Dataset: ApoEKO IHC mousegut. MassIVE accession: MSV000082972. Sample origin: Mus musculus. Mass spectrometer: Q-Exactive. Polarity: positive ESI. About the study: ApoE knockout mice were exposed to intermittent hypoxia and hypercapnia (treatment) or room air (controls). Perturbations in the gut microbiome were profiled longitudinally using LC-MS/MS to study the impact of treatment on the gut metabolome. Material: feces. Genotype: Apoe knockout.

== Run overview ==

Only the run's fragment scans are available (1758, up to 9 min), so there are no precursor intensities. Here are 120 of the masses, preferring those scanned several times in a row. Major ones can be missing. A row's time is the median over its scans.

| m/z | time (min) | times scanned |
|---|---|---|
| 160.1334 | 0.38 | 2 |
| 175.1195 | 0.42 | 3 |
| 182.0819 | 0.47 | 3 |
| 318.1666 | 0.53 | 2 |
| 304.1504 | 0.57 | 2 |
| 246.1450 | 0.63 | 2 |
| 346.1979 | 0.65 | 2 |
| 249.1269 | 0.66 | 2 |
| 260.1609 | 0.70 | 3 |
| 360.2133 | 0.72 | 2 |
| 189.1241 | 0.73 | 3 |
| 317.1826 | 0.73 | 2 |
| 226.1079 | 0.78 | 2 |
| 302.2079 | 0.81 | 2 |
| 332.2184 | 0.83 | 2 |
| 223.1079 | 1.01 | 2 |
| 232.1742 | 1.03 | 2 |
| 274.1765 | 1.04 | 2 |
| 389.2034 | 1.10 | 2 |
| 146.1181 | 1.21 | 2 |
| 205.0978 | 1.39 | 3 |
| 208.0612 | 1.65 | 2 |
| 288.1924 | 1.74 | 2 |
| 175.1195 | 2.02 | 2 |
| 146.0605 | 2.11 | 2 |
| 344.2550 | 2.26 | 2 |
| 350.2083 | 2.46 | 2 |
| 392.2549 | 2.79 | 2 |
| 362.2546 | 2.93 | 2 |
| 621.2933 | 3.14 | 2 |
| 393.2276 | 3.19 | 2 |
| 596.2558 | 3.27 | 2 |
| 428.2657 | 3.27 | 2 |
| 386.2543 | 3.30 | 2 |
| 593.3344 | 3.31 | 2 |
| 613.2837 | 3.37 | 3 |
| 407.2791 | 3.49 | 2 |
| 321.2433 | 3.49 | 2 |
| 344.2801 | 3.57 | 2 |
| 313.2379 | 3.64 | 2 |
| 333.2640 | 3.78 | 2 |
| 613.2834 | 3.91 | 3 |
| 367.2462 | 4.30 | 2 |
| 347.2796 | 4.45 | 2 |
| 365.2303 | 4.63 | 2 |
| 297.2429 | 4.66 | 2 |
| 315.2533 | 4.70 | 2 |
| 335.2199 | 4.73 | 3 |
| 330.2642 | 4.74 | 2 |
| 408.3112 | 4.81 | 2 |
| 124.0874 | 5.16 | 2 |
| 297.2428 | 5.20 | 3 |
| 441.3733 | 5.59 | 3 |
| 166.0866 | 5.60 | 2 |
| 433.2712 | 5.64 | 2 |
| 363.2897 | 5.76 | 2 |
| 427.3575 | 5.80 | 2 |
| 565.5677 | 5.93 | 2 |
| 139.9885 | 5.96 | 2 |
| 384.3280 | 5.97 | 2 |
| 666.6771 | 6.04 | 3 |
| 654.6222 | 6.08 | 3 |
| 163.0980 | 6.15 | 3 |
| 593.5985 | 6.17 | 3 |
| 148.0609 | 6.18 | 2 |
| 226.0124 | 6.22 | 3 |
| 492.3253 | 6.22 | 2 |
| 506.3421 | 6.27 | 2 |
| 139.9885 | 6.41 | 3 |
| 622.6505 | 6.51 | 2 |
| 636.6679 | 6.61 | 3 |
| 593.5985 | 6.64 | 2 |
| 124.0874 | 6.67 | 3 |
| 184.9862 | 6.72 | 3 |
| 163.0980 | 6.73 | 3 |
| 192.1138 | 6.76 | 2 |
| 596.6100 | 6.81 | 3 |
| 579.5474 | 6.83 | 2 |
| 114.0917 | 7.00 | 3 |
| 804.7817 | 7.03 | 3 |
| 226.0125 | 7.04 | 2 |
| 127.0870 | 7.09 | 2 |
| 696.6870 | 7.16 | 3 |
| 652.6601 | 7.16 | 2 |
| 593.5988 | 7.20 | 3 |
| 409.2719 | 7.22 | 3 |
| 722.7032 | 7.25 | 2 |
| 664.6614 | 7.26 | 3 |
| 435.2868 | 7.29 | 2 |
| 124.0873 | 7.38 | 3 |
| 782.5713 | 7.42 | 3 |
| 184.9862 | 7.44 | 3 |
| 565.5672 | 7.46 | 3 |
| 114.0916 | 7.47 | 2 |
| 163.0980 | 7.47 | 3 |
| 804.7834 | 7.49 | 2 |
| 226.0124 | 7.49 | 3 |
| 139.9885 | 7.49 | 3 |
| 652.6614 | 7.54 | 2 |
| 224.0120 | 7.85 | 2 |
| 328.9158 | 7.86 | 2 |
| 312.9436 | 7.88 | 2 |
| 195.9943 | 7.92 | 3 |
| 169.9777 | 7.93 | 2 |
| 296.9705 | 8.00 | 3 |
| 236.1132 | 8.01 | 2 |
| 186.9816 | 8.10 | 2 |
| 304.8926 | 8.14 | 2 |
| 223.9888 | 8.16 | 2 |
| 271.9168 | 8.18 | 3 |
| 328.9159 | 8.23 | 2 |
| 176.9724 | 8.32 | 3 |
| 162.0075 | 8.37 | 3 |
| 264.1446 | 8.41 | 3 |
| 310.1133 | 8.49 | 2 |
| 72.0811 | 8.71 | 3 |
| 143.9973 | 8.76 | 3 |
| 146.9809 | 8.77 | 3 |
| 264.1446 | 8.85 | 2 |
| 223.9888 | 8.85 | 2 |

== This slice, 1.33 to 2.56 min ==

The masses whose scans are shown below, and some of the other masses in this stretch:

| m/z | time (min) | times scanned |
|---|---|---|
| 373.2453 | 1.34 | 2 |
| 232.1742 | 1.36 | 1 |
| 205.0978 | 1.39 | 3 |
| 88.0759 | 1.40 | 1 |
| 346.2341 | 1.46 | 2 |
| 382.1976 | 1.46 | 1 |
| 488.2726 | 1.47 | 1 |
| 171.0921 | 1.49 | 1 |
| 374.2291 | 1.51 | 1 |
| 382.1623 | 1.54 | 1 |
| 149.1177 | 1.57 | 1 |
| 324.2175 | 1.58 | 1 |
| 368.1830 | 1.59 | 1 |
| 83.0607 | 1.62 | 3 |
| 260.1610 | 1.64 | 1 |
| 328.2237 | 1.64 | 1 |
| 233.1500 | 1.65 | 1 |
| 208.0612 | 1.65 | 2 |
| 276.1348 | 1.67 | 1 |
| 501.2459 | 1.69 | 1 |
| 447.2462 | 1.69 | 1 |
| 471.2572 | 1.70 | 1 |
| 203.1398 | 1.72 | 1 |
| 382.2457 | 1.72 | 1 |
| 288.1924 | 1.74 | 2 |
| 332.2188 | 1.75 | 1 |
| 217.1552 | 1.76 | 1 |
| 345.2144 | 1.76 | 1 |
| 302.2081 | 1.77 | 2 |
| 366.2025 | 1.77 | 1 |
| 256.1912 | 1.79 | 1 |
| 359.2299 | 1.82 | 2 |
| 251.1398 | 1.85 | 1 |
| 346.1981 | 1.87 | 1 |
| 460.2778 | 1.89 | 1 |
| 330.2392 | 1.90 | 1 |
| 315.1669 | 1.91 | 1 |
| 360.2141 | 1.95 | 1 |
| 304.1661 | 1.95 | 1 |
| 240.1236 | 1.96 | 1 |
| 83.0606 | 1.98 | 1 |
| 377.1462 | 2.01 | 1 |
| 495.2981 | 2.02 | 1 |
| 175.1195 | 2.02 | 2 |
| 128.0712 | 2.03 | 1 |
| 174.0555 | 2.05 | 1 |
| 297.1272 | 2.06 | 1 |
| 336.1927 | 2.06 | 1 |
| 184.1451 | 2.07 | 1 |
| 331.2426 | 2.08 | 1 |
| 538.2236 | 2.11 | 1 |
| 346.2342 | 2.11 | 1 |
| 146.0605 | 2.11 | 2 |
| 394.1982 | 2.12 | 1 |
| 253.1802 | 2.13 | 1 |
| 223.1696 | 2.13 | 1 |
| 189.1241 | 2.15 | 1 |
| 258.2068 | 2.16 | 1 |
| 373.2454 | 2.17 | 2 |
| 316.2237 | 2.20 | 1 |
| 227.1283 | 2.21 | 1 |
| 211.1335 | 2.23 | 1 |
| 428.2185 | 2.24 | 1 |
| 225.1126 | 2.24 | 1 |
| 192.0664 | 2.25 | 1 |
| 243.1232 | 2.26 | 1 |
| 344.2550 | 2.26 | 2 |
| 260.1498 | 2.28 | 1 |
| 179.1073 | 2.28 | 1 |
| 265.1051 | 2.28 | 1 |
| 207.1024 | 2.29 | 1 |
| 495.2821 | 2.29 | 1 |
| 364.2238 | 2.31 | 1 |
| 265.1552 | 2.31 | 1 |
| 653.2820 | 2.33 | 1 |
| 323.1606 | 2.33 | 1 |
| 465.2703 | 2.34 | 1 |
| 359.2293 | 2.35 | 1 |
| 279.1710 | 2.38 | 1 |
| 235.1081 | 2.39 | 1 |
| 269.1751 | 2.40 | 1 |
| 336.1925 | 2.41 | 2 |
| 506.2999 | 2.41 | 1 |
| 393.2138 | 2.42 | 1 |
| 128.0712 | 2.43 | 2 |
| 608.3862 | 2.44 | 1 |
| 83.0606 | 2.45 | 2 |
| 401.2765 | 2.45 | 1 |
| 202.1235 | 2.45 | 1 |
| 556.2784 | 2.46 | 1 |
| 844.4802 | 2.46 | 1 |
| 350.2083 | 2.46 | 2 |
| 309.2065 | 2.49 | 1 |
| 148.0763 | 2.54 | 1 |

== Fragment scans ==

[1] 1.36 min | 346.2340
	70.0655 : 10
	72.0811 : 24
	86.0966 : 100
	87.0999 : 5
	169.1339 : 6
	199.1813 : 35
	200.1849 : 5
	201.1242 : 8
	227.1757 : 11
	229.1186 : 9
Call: Tentatively Leu-Leu-Thr, CC(C)CC(N)C(=O)NC(CC(C)C)C(=O)NC(C(=O)O)C(C)O or a related isomer (C16H31N3O5, [M+H]+). Class: Polypeptides.
Assigned peaks: 70.0655 C4H8N+; 72.0811 C4H10N+; 86.0966 C5H12N+; 169.1339 C9H17N2O+ (loss of C7H15NO4); 199.1813 C11H23N2O+ (loss of C5H9NO4); 201.1242 C9H17N2O3+ (loss of C7H15NO2); 227.1757 C12H23N2O2+ (loss of C4H9NO3); 229.1186 C10H17N2O4+ (loss of C6H15NO)

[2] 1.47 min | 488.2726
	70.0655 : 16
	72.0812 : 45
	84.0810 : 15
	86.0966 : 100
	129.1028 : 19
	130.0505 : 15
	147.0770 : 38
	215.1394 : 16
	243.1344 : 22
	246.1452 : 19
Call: Best ion formula, uncertain: C21H38N5O8+.
Assigned peaks: 70.0655 C4H8N+; 72.0812 C4H10N+; 84.0810 C5H10N+; 86.0966 C5H12N+; 129.1028 C6H13N2O+; 130.0505 C5H8NO3+; 147.0770 C5H11N2O3+; 215.1394 C10H19N2O3+; 243.1344 C11H19N2O4+; 246.1452 C10H20N3O4+

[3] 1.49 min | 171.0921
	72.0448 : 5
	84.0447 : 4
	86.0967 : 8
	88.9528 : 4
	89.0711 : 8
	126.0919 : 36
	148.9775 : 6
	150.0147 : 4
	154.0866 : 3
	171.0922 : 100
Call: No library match. No formula scored well.

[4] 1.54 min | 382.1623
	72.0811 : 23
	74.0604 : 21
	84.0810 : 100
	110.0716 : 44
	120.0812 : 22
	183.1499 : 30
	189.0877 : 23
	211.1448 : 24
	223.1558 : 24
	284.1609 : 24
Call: Likely formula C17H23N3O7 ([M+H]+, ion C17H24N3O7+). This scan alone may not settle the call.
Candidates for C17H23N3O7 [M+H]+, with the chance of each: Asp-Thr-Phe, CC(O)C(NC(=O)C(N)CC(=O)O)C(=O)NC(Cc1ccccc1)C(=O)O: 7%; Ser-Glu-Phe, NC(CO)C(=O)NC(CCC(=O)O)C(=O)NC(Cc1ccccc1)C(=O)O: 6%; Glu-Ser-Phe, NC(CCC(=O)O)C(=O)NC(CO)C(=O)NC(Cc1ccccc1)C(=O)O: 3%; other: 84%
Assigned peaks: 72.0811 C4H10N+; 74.0604 C3H8NO+; 84.0810 C5H10N+; 110.0716 C5H8N3+; 120.0812 C8H10N+; 183.1499 C10H19N2O+ (loss of C7H5NO6); 189.0877 C7H13N2O4+ (loss of C10H11NO3); 211.1448 C11H19N2O2+ (loss of C6H5NO5); 284.1609 C13H22N3O4+ (loss of C4H2O3)

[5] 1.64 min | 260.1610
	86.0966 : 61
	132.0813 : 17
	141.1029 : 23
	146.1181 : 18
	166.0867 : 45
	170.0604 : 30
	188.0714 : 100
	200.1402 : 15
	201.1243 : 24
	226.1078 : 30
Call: Best ion formula, uncertain: C11H22N3O4+.
Assigned peaks: 86.0966 C5H12N+ (loss of C6H10N2O4); 132.0813 C9H10N+; 141.1029 C7H13N2O+ (loss of C4H9NO3); 146.1181 C7H16NO2+ (loss of C4H6N2O2); 166.0867 C9H12NO2+; 200.1402 C9H18N3O2+ (loss of C2H4O2); 201.1243 C9H17N2O3+ (loss of C2H5NO)

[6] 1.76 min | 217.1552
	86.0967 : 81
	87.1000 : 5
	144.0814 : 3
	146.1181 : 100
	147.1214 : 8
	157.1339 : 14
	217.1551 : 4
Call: Likely formula C10H20N2O3 ([M+H]+, ion C10H21N2O3+). Class: Carboxylic acids and derivatives.
Assigned peaks: 86.0967 C5H12N+ (loss of C5H9NO3); 146.1181 C7H16NO2+ (loss of C3H5NO); 157.1339 C8H17N2O+ (loss of C2H4O2); 217.1551 precursor

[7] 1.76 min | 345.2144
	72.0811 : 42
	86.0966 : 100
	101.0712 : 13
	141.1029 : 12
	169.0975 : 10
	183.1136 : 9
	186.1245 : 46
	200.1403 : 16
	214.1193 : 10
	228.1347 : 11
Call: Likely formula C15H28N4O5 ([M+H]+, ion C15H29N4O5+).
Candidates for C15H28N4O5 [M+H]+, with the chance of each: Asn-Val-Ile, CCC(C)C(NC(=O)C(NC(=O)C(N)CC(N)=O)C(C)C)C(=O)O: 16%; Asn-Val-Leu, CC(C)CC(NC(=O)C(NC(=O)C(N)CC(N)=O)C(C)C)C(=O)O: 6%; other: 78%
Assigned peaks: 72.0811 C4H10N+; 86.0966 C5H12N+; 101.0712 C4H9N2O+; 141.1029 C7H13N2O+; 169.0975 C8H13N2O2+ (loss of C7H16N2O3); 183.1136 C9H15N2O2+ (loss of C6H14N2O3); 186.1245 C8H16N3O2+ (loss of C7H13NO3); 200.1403 C9H18N3O2+ (loss of C6H11NO3); 214.1193 C9H16N3O3+ (loss of C6H13NO2); 228.1347 C10H18N3O3+ (loss of C5H11NO2)

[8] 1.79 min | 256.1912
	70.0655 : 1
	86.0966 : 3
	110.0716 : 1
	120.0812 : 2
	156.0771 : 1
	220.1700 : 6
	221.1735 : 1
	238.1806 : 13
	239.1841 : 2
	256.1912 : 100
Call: Likely formula C14H25NO3 ([M+H]+, ion C14H26NO3+).
Assigned peaks: 70.0655 C4H8N+ (loss of C10H18O3); 86.0966 C5H12N+ (loss of C9H14O3); 120.0812 C8H10N+; 220.1700 C14H22NO+ (loss of 2 H2O); 238.1806 C14H24NO2+ (loss of H2O); 256.1912 precursor

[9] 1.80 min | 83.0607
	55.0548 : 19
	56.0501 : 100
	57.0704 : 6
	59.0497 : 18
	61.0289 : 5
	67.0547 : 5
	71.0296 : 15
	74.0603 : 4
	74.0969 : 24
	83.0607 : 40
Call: Likely formula C4H6N2 ([M+H]+, ion C4H7N2+).
Candidates for C4H6N2 [M+H]+, with the chance of each: Fomepizole, Cc1cn[nH]c1: 31%; 4-methylimidazole, Cc1cnc[nH]1: 6%; other: 63%
Assigned peaks: 56.0501 C3H6N+ (loss of HCN); 83.0607 precursor

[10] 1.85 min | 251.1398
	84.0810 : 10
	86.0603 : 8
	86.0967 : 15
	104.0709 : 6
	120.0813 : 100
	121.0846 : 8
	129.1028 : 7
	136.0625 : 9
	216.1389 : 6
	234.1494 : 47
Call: Likely formula C13H18N2O3 ([M+H]+, ion C13H19N2O3+).
Candidates for C13H18N2O3 [M+H]+, with the chance of each: 2-amino-N-(1-hydroxy-3-oxobutan-2-yl)-3-phenylpropanamide, CC(=O)C(CO)NC(=O)C(N)Cc1ccccc1: 7%; COC(=O)C(C)NC(=O)C(N)Cc1ccccc1: 7%; 2-[(2-amino-3-phenylpropanoyl)amino]butanoic acid, CCC(NC(=O)C(N)Cc1ccccc1)C(=O)O (in silico): 5%; other: 81%
Assigned peaks: 84.0810 C5H10N+ (loss of C8H9NO3); 86.0603 C4H8NO+ (loss of C9H11NO2); 86.0967 C5H12N+ (loss of C8H7NO3); 104.0709 C4H10NO2+ (loss of C9H9NO); 120.0813 C8H10N+ (loss of C5H9NO3); 129.1028 C6H13N2O+ (loss of C7H6O2)

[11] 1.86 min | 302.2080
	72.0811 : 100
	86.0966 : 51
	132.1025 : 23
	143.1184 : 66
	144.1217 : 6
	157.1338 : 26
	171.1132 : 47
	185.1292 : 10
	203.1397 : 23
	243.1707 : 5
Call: Likely formula C14H27N3O4 ([M+H]+, ion C14H28N3O4+).
Candidates for C14H27N3O4 [M+H]+, with the chance of each: Ala-Val-Ile, CCC(C)C(NC(=O)C(NC(=O)C(C)N)C(C)C)C(=O)O: 17%; Ala-Val-Leu, CC(C)CC(NC(=O)C(NC(=O)C(C)N)C(C)C)C(=O)O: 12%; other: 71%
Assigned peaks: 72.0811 C4H10N+; 86.0966 C5H12N+; 132.1025 C6H14NO2+ (loss of C8H14N2O2); 143.1184 C7H15N2O+ (loss of C7H13NO3); 157.1338 C8H17N2O+ (loss of C6H11NO3); 171.1132 C8H15N2O2+ (loss of C6H13NO2); 185.1292 C9H17N2O2+ (loss of C5H11NO2); 203.1397 C9H19N2O3+ (loss of C5H9NO); 243.1707 C12H23N2O3+ (loss of C2H5NO)

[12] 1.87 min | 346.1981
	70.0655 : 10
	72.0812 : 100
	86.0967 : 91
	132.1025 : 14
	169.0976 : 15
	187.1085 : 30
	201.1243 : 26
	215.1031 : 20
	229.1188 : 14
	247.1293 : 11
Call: Likely formula C15H27N3O6 ([M+H]+, ion C15H28N3O6+). Class: Polypeptides.
Candidates for C15H27N3O6 [M+H]+, with the chance of each: Val-Asp-Ile, CCC(C)C(NC(=O)C(CC(=O)O)NC(=O)C(N)C(C)C)C(=O)O: 9%; Val-Asp-Leu, CC(C)CC(NC(=O)C(CC(=O)O)NC(=O)C(N)C(C)C)C(=O)O: 7%; other: 84%
Assigned peaks: 70.0655 C4H8N+; 72.0812 C4H10N+; 86.0967 C5H12N+; 132.1025 C6H14NO2+; 169.0976 C8H13N2O2+ (loss of C7H15NO4); 187.1085 C8H15N2O3+ (loss of C7H13NO3); 201.1243 C9H17N2O3+ (loss of C6H11NO3); 215.1031 C9H15N2O4+ (loss of C6H13NO2); 229.1188 C10H17N2O4+ (loss of C5H11NO2); 247.1293 C10H19N2O5+ (loss of C5H9NO)

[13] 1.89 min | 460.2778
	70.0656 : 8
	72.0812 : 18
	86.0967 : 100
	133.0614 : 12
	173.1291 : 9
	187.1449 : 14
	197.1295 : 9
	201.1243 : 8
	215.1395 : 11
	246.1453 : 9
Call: Likely formula C20H37N5O7 ([M+H]+, ion C20H38N5O7+).
Assigned peaks: 70.0656 C4H8N+; 72.0812 C4H10N+; 86.0967 C5H12N+; 133.0614 C4H9N2O3+; 173.1291 C8H17N2O2+; 187.1449 C9H19N2O2+; 197.1295 C10H17N2O2+; 201.1243 C9H17N2O3+; 215.1395 C10H19N2O3+; 246.1453 C10H20N3O4+

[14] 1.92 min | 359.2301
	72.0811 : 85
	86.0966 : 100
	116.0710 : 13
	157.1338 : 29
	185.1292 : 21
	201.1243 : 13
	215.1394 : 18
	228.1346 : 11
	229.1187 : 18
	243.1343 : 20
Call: Likely formula C16H30N4O5 ([M+H]+, ion C16H31N4O5+).
Assigned peaks: 72.0811 C4H10N+; 86.0966 C5H12N+; 116.0710 C5H10NO2+; 157.1338 C8H17N2O+; 185.1292 C9H17N2O2+ (loss of C7H14N2O3); 201.1243 C9H17N2O3+ (loss of C7H14N2O2); 215.1394 C10H19N2O3+ (loss of C6H12N2O2); 228.1346 C10H18N3O3+ (loss of C6H13NO2); 229.1187 C10H17N2O4+ (loss of C6H14N2O); 243.1343 C11H19N2O4+ (loss of C5H12N2O)

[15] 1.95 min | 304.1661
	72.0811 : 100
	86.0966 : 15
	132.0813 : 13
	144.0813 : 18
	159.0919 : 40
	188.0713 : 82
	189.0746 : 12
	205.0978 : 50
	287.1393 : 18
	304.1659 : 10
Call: [M+H]+, C16H21N3O3, CC(C)C(N)C(=O)NC(Cc1c[nH]c2ccccc12)C(=O)O, Val-trp [level 2]. Compound class: Carboxylic acids and derivatives.
Assigned peaks: 72.0811 C4H10N+ valine immonium; 86.0966 C5H12N+; 132.0813 C9H10N+ from *Cc1c[nH]c2ccccc12; 144.0813 C10H10N+ (loss of C6H12N2O3); 159.0919 C10H11N2+ tryptophan immonium; 188.0713 C11H10NO2+ from *C(Cc1c[nH]c2ccccc12)C(=O)O; 205.0978 C11H13N2O2+ from *NC(Cc1c[nH]c2ccccc12)C(=O)O; 287.1393 C16H19N2O3+ (loss of NH3); 304.1659 precursor

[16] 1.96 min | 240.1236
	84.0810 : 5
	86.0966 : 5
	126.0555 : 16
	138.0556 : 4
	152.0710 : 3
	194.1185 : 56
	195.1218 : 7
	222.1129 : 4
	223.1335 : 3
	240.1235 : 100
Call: Likely formula C12H17NO4 ([M+H]+, ion C12H18NO4+). Class: Carboxylic acids and derivatives.
Assigned peaks: 84.0810 C5H10N+ (loss of C7H8O4); 86.0966 C5H12N+ (loss of C7H6O4); 126.0555 C6H8NO2+ (loss of C6H10O2); 138.0556 C7H8NO2+ (loss of C5H10O2); 152.0710 C8H10NO2+ (loss of C4H8O2); 194.1185 C11H16NO2+ (loss of CH2O2); 222.1129 C12H16NO3+ (loss of H2O); 240.1235 precursor

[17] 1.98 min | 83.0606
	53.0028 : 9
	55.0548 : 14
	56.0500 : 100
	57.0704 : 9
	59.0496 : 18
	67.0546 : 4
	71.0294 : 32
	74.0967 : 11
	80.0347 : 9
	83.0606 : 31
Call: Likely formula C4H6N2 ([M+H]+, ion C4H7N2+).
Candidates for C4H6N2 [M+H]+, with the chance of each: Fomepizole, Cc1cn[nH]c1: 31%; 4-methylimidazole, Cc1cnc[nH]1: 6%; other: 63%
Assigned peaks: 56.0500 C3H6N+ (loss of HCN); 83.0606 precursor

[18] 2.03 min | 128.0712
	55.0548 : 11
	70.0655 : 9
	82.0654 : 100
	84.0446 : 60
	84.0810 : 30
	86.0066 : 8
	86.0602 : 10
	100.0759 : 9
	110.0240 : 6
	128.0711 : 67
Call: Likely formula C6H9NO2 ([M+H]+, ion C6H10NO2+).
Candidates for C6H11NO3 [M+H-H2O]+, with the chance of each: Allysine, NC(CCCC=O)C(=O)O: 10%; 5-oxo-norleucine, CC(=O)CCC(N)C(=O)O: 5%; other: 85%
Assigned peaks: 55.0548 C4H7+ (loss of C2H3NO2); 70.0655 C4H8N+ (loss of C2H2O2); 82.0654 C5H8N+ (loss of CH2O2); 84.0446 C4H6NO+ (loss of C2H4O); 84.0810 C5H10N+ (loss of CO2); 86.0602 C4H8NO+ (loss of C2H2O); 100.0759 C5H10NO+ (loss of CO); 128.0711 precursor

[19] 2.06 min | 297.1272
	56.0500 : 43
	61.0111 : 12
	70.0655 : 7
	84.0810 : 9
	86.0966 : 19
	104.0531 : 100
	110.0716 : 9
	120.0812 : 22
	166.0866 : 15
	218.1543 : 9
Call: [M+H]+ of C14H20N2O3S. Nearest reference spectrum H-Met-Phe-OH, CSCCC(N)C(=O)NC(Cc1ccccc1)C(=O)O; the fit is partial, so an isomer is as likely.
Assigned peaks: 56.0500 C3H6N+; 61.0111 C2H5S+; 70.0655 C4H8N+; 84.0810 C5H10N+; 86.0966 C5H12N+; 104.0531 C4H10NS+ (loss of C10H11NO3); 120.0812 C8H10N+ (loss of C6H11NO3S); 166.0866 C9H12NO2+ (loss of C5H9NOS)

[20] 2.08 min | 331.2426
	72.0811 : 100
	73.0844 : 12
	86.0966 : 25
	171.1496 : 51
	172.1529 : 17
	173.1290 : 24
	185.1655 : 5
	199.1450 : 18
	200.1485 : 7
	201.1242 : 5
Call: Likely formula C16H31N3O4 ([M+H]+, ion C16H32N3O4+). What was isolated is the M+1 isotope of that ion.

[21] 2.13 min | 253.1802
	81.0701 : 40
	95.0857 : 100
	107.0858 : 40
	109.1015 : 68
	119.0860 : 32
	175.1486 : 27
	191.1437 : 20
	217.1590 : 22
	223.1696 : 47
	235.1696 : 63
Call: Likely formula C15H24O3 ([M+H]+, ion C15H25O3+).
Assigned peaks: 81.0701 C6H9+ (loss of C9H16O3); 95.0857 C7H11+ (loss of C8H14O3); 107.0858 C8H11+ (loss of C7H14O3); 109.1015 C8H13+ (loss of C7H12O3); 119.0860 C9H11+ (loss of C6H14O3); 175.1486 C13H19+ (loss of C2H6O3); 191.1437 C13H19O+ (loss of C2H6O2); 217.1590 C15H21O+ (loss of 2 H2O); 223.1696 C14H23O2+ (loss of CH2O); 235.1696 C15H23O2+ (loss of H2O)

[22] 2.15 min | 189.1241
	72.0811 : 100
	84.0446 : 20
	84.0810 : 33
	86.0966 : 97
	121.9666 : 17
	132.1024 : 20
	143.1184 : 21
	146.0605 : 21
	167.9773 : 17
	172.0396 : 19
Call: Likely formula C8H16N2O3 ([M+H]+, ion C8H17N2O3+).
Assigned peaks: 72.0811 C4H10N+ (loss of C4H7NO3); 84.0446 C4H6NO+ (loss of C4H11NO2); 84.0810 C5H10N+ (loss of C3H7NO3); 86.0966 C5H12N+ (loss of C3H5NO3); 132.1024 C6H14NO2+ (loss of C2H3NO); 143.1184 C7H15N2O+ (loss of CH2O2)

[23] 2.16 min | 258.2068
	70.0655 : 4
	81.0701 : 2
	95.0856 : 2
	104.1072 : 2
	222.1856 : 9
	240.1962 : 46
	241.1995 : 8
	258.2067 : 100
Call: Likely formula C14H27NO3 ([M+H]+, ion C14H28NO3+).
Candidates for C14H27NO3 [M+H]+, with the chance of each: CC1NC(CCCCCCCC(=O)O)CCC1O: 21%; other: 79%
Assigned peaks: 70.0655 C4H8N+ (loss of C10H20O3); 95.0856 C7H11+ (loss of C7H17NO3); 222.1856 C14H24NO+ (loss of 2 H2O); 240.1962 C14H26NO2+ (loss of H2O); 258.2067 precursor

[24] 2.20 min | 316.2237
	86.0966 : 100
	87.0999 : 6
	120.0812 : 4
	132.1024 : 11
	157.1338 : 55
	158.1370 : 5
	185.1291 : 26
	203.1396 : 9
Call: Likely formula C15H29N3O4 ([M+H]+, ion C15H30N3O4+).
Candidates for C15H29N3O4 [M+H]+, with the chance of each: Ala-Ile-Ile, CCC(C)C(NC(=O)C(NC(=O)C(C)N)C(C)CC)C(=O)O: 8%; Ala-Ile-Leu, CCC(C)C(NC(=O)C(C)N)C(=O)NC(CC(C)C)C(=O)O: 6%; Ala-Leu-Ile, CCC(C)C(NC(=O)C(CC(C)C)NC(=O)C(C)N)C(=O)O: 5%; Ala-Leu-Leu, CC(C)CC(NC(=O)C(CC(C)C)NC(=O)C(C)N)C(=O)O: 3%; other: 78%
Assigned peaks: 86.0966 C5H12N+; 120.0812 C8H10N+; 132.1024 C6H14NO2+ (loss of C9H16N2O2); 157.1338 C8H17N2O+ (loss of C7H13NO3); 185.1291 C9H17N2O2+ (loss of C6H13NO2); 203.1396 C9H19N2O3+ (loss of C6H11NO)

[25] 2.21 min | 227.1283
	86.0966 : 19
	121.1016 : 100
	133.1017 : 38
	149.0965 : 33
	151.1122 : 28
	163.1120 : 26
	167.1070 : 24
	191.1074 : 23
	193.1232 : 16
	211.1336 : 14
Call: Level 4: C12H19O4+.
Assigned peaks: 121.1016 C9H13+ (loss of C3H6O4); 133.1017 C10H13+ (loss of C2H6O4); 149.0965 C10H13O+ (loss of C2H6O3); 151.1122 C10H15O+ (loss of C2H4O3); 163.1120 C11H15O+ (loss of CH2O2 + H2O); 167.1070 C10H15O2+ (loss of C2H4O2); 191.1074 C12H15O2+ (loss of 2 H2O)

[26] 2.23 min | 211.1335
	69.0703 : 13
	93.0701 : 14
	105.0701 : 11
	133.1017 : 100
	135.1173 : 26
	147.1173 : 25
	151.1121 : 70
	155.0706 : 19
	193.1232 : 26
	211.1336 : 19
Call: Putatively Jasmonic acid (C12H18O3, [M+H]+): CCC=CCC1C(=O)CCC1CC(=O)O.
Assigned peaks: 69.0703 C5H9+ from *CC=CCC; 93.0701 C7H9+ (loss of C5H10O3); 105.0701 C8H9+ (loss of C4H10O3); 133.1017 C10H13+ (loss of C2H6O3); 147.1173 C11H15+ (loss of CH2O2 + H2O); 151.1121 C10H15O+ from *C1CCC(=O)C1CC=CCC; 155.0706 C8H11O3+ from *CC1C(=O)CCC1CC(=O)O; 193.1232 C12H17O2+ (loss of H2O); 211.1336 precursor

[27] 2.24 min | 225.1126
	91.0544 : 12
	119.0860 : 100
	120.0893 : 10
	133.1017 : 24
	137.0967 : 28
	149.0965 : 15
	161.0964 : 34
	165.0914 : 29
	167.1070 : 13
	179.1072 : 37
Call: Ion formula C12H17O4+; adduct and structure open.
Assigned peaks: 91.0544 C7H7+ (loss of C5H10O4); 119.0860 C9H11+ (loss of C3H6O4); 133.1017 C10H13+ (loss of C2H4O4); 137.0967 C9H13O+ (loss of C3H4O3); 149.0965 C10H13O+ (loss of C2H4O3); 161.0964 C11H13O+ (loss of CH2O2 + H2O); 165.0914 C10H13O2+ (loss of C2H4O2); 167.1070 C10H15O2+ (loss of C2H2O2); 179.1072 C11H15O2+ (loss of CH2O2)

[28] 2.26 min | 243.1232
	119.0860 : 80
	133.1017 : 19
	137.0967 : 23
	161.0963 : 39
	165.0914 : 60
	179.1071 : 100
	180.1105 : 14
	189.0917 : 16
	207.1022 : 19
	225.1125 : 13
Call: Level 4: C12H19O5+.
Assigned peaks: 119.0860 C9H11+ (loss of C3H8O5); 133.1017 C10H13+ (loss of C2H6O5); 137.0967 C9H13O+ (loss of C3H6O4); 161.0963 C11H13O+; 165.0914 C10H13O2+ (loss of C2H6O3); 179.1071 C11H15O2+ (loss of CH2O2 + H2O); 189.0917 C12H13O2+ (loss of 3 H2O); 207.1022 C12H15O3+ (loss of 2 H2O); 225.1125 C12H17O4+ (loss of H2O)

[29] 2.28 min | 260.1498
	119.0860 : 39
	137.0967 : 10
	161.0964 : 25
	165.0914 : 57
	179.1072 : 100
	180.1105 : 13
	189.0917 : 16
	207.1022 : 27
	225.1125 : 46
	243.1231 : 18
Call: Ion formula C12H22NO5+; adduct and structure open.
Assigned peaks: 119.0860 C9H11+; 137.0967 C9H13O+ (loss of C3H9NO4); 161.0964 C11H13O+; 165.0914 C10H13O2+; 179.1072 C11H15O2+; 189.0917 C12H13O2+; 207.1022 C12H15O3+ (loss of 2 H2O + NH3); 225.1125 C12H17O4+ (loss of H2O + NH3); 243.1231 C12H19O5+ (loss of NH3)

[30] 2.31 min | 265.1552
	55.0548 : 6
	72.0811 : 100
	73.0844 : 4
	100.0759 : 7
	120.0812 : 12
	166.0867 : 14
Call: [M+H]+, C14H20N2O3, c1cccc(CC(NC(=O)C(N)C(C)C)C(=O)O)c1, Valylphenylalanine [level 2].
Assigned peaks: 55.0548 C4H7+; 72.0811 C4H10N+ valine immonium; 100.0759 C5H10NO+ from *C(=O)C(N)C(C)C; 120.0812 C8H10N+ phenylalanine immonium; 166.0867 C9H12NO2+ from *NC(Cc1ccccc1)C(=O)O

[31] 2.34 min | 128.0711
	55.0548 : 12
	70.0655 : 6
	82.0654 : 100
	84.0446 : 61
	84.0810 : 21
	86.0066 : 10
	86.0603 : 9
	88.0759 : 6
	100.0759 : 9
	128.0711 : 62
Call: Level 3: related to the [M+H-H2O]+ ion of 5-aminopentanoate, NCCCCC(=O)O, with +CO (+27.9949 Da). Ion formula C6H10NO2+. Treat the relationship as a lead only.
Assigned peaks: 55.0548 C4H7+ (loss of C2H3NO2); 82.0654 C5H8N+ (loss of CH2O2); 84.0446 C4H6NO+ (loss of C2H4O); 86.0603 C4H8NO+ (loss of C2H2O); 100.0759 C5H10NO+ (loss of CO); 128.0711 precursor

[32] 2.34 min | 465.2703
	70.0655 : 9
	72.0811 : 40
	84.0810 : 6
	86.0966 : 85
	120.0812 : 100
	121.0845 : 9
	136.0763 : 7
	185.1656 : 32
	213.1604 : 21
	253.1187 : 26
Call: Ion formula C23H37N4O6+; adduct and structure open. Class: Polypeptides.
Assigned peaks: 70.0655 C4H8N+; 72.0811 C4H10N+; 84.0810 C5H10N+; 86.0966 C5H12N+; 120.0812 C8H10N+; 136.0763 C8H10NO+; 185.1656 C10H21N2O+; 213.1604 C11H21N2O2+; 253.1187 C12H17N2O4+

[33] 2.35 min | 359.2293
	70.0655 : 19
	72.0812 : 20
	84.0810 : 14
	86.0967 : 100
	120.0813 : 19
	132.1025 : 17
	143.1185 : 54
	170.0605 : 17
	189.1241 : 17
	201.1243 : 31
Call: Likely formula C16H30N4O5 ([M+H]+, ion C16H31N4O5+). Class: Polypeptides.
Assigned peaks: 70.0655 C4H8N+; 72.0812 C4H10N+; 84.0810 C5H10N+; 86.0967 C5H12N+; 120.0813 C8H10N+; 132.1025 C6H14NO2+; 143.1185 C7H15N2O+; 170.0605 C11H8NO+; 189.1241 C8H17N2O3+ (loss of C8H14N2O2); 201.1243 C9H17N2O3+ (loss of C7H14N2O2)

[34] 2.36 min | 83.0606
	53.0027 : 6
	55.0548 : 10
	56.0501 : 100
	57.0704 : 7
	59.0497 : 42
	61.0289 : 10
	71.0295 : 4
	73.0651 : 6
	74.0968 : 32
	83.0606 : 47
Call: Ion formula C4H7N2+; adduct and structure open. Class: Azoles. May be an in-source fragment.
Assigned peaks: 56.0501 C3H6N+ (loss of HCN); 83.0606 precursor

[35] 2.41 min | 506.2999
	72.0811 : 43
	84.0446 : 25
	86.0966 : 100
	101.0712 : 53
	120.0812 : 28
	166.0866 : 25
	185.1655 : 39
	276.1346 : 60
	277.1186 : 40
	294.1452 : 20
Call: Likely formula C25H39N5O6 ([M+H]+, ion C25H40N5O6+).
Candidates for C25H39N5O6 [M+H]+, with the chance of each: CCC(C)C(N)C(=O)NC(C(=O)NC(CCC(N)=O)C(=O)NC(Cc1ccccc1)C(=O)O)C(C)C (in silico): 20%; other: 80%
Assigned peaks: 72.0811 C4H10N+; 84.0446 C4H6NO+; 86.0966 C5H12N+; 101.0712 C4H9N2O+; 120.0812 C8H10N+; 166.0866 C9H12NO2+; 185.1655 C10H21N2O+; 276.1346 C14H18N3O3+; 277.1186 C14H17N2O4+; 294.1452 C14H20N3O4+

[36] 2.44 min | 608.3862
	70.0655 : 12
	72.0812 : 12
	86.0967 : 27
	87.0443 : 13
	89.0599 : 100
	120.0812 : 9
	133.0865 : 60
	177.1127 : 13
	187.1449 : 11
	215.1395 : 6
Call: Ion formula C26H58NO14+; adduct and structure open. Class: Organooxygen compounds.
Assigned peaks: 87.0443 C4H7O2+; 89.0599 C4H9O2+; 133.0865 C6H13O3+; 177.1127 C8H17O4+

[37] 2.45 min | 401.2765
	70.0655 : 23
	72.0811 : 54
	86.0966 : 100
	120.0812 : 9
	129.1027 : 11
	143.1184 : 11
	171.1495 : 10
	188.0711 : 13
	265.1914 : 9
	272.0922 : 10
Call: Likely formula C19H36N4O5 ([M+H]+, ion C19H37N4O5+).
Assigned peaks: 70.0655 C4H8N+; 72.0811 C4H10N+; 86.0966 C5H12N+; 120.0812 C8H10N+; 129.1027 C6H13N2O+; 143.1184 C7H15N2O+; 171.1495 C9H19N2O+; 188.0711 C11H10NO2+; 265.1914 C15H25N2O2+ (loss of C4H12N2O3)

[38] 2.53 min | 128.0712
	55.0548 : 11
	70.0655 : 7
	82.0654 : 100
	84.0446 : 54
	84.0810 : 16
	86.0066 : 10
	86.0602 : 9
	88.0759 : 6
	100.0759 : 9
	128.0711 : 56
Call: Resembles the [M+H-H2O]+ spectrum of 5-aminopentanoate (NCCCCC(=O)O, m/z 100.0757); the precursor differs by +CO. Ion formula C6H10NO2+. The link is tentative.
Assigned peaks: 55.0548 C4H7+ (loss of C2H3NO2); 82.0654 C5H8N+ (loss of CH2O2); 84.0446 C4H6NO+ (loss of C2H4O); 86.0602 C4H8NO+ (loss of C2H2O); 100.0759 C5H10NO+ (loss of CO); 128.0711 precursor

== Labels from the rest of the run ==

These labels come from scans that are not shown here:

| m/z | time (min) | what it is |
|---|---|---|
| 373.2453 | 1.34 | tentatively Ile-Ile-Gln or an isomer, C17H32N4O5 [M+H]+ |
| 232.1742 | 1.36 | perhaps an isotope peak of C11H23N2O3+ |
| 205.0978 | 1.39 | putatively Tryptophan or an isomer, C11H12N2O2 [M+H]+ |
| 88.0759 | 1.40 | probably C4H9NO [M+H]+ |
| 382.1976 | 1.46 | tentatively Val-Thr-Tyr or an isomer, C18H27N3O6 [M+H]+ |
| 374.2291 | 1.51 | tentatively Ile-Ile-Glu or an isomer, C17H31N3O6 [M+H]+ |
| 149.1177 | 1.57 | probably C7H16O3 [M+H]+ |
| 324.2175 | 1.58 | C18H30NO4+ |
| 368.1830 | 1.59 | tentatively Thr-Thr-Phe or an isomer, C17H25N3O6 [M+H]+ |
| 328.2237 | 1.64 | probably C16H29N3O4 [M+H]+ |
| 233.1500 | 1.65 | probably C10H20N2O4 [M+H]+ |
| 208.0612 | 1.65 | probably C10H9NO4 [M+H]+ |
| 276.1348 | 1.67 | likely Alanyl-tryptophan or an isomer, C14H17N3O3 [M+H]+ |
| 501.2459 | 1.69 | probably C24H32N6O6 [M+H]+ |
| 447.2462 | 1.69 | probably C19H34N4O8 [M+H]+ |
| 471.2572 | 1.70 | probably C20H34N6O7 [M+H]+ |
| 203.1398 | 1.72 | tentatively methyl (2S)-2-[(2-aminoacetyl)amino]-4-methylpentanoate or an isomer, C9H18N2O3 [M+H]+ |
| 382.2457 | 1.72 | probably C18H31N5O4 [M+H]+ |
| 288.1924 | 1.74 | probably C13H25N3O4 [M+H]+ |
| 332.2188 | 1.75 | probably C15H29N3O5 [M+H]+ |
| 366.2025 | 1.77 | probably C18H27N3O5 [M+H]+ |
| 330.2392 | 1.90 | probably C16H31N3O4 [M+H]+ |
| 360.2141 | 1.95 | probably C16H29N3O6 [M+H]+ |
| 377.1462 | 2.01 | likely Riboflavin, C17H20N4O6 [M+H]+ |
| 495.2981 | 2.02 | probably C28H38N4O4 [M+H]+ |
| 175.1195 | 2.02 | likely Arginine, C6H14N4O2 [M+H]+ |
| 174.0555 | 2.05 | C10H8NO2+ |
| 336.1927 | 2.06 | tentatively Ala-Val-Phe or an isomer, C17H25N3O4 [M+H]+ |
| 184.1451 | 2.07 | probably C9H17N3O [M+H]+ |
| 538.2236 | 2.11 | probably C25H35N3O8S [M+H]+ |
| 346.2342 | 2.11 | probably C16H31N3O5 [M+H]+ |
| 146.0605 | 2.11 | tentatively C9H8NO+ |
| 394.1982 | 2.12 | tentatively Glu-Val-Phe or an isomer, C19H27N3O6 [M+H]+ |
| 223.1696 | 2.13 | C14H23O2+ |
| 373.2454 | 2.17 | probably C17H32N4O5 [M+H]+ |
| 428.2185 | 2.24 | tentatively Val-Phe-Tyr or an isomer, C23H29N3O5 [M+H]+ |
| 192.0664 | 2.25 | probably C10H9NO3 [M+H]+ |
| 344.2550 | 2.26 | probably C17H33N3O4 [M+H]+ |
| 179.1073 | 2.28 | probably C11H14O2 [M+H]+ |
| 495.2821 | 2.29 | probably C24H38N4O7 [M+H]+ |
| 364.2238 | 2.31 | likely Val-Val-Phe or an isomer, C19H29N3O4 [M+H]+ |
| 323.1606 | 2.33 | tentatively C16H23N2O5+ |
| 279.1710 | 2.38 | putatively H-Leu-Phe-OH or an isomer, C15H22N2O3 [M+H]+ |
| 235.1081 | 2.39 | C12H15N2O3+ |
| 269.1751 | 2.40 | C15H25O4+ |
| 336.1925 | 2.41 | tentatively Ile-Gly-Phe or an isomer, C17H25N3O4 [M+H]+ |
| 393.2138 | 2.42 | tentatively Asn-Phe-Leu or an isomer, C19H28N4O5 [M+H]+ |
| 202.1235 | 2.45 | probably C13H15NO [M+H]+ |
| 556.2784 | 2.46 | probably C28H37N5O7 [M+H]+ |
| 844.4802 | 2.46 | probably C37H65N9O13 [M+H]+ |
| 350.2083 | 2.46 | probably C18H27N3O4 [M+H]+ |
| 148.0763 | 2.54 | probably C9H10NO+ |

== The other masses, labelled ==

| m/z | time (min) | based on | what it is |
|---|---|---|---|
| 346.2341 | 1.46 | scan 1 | tentatively Leu-Leu-Thr or an isomer, C16H31N3O5 [M+H]+ |
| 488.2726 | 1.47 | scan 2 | tentatively C21H38N5O8+ |
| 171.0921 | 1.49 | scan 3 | unknown |
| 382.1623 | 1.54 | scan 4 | probably C17H23N3O7 [M+H]+ |
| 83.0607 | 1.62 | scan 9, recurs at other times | probably C4H6N2 [M+H]+ (perhaps background, or a peak's tail) |
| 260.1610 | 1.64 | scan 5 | tentatively C11H22N3O4+ |
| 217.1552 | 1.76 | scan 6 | probably C10H20N2O3 [M+H]+ |
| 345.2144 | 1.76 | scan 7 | probably C15H28N4O5 [M+H]+ |
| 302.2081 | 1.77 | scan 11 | probably C14H27N3O4 [M+H]+ |
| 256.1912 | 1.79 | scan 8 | probably C14H25NO3 [M+H]+ |
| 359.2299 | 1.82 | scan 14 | probably C16H30N4O5 [M+H]+ |
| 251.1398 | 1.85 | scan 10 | probably C13H18N2O3 [M+H]+ |
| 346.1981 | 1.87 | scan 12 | probably C15H27N3O6 [M+H]+ |
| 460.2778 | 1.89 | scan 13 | probably C20H37N5O7 [M+H]+ |
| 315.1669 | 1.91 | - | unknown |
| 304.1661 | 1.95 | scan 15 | putatively Val-trp, C16H21N3O3 [M+H]+ |
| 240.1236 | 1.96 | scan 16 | probably C12H17NO4 [M+H]+ |
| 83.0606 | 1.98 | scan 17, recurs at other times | probably C4H6N2 [M+H]+ (perhaps background, or a peak's tail) |
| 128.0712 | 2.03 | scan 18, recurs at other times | probably C6H9NO2 [M+H]+ (perhaps background, or a peak's tail) |
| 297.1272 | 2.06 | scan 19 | tentatively H-Met-Phe-OH or an isomer, C14H20N2O3S [M+H]+ |
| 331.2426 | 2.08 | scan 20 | perhaps an isotope peak of C16H32N3O4+ |
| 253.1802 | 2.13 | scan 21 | probably C15H24O3 [M+H]+ |
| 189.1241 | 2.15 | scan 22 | probably C8H16N2O3 [M+H]+ |
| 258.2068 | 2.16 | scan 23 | probably C14H27NO3 [M+H]+ |
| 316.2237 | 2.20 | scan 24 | probably C15H29N3O4 [M+H]+ |
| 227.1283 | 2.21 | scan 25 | C12H19O4+ |
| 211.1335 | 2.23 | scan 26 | putatively Jasmonic acid, C12H18O3 [M+H]+ |
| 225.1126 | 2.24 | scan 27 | C12H17O4+ |
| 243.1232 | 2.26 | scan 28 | C12H19O5+ |
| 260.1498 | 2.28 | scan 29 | C12H22NO5+ |
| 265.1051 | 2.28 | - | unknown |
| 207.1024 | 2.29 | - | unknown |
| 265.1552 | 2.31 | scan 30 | putatively Valylphenylalanine, C14H20N2O3 [M+H]+ |
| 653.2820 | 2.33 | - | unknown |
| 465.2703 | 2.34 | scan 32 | C23H37N4O6+ |
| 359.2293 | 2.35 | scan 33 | probably C16H30N4O5 [M+H]+ |
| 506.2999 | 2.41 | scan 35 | probably C25H39N5O6 [M+H]+ |
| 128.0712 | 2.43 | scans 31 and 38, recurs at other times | C6H10NO2+ (perhaps background, or a peak's tail) |
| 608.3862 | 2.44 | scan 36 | C26H58NO14+ |
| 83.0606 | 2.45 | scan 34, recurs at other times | C4H7N2+ (perhaps background, or a peak's tail) |
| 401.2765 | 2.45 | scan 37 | probably C19H36N4O5 [M+H]+ |
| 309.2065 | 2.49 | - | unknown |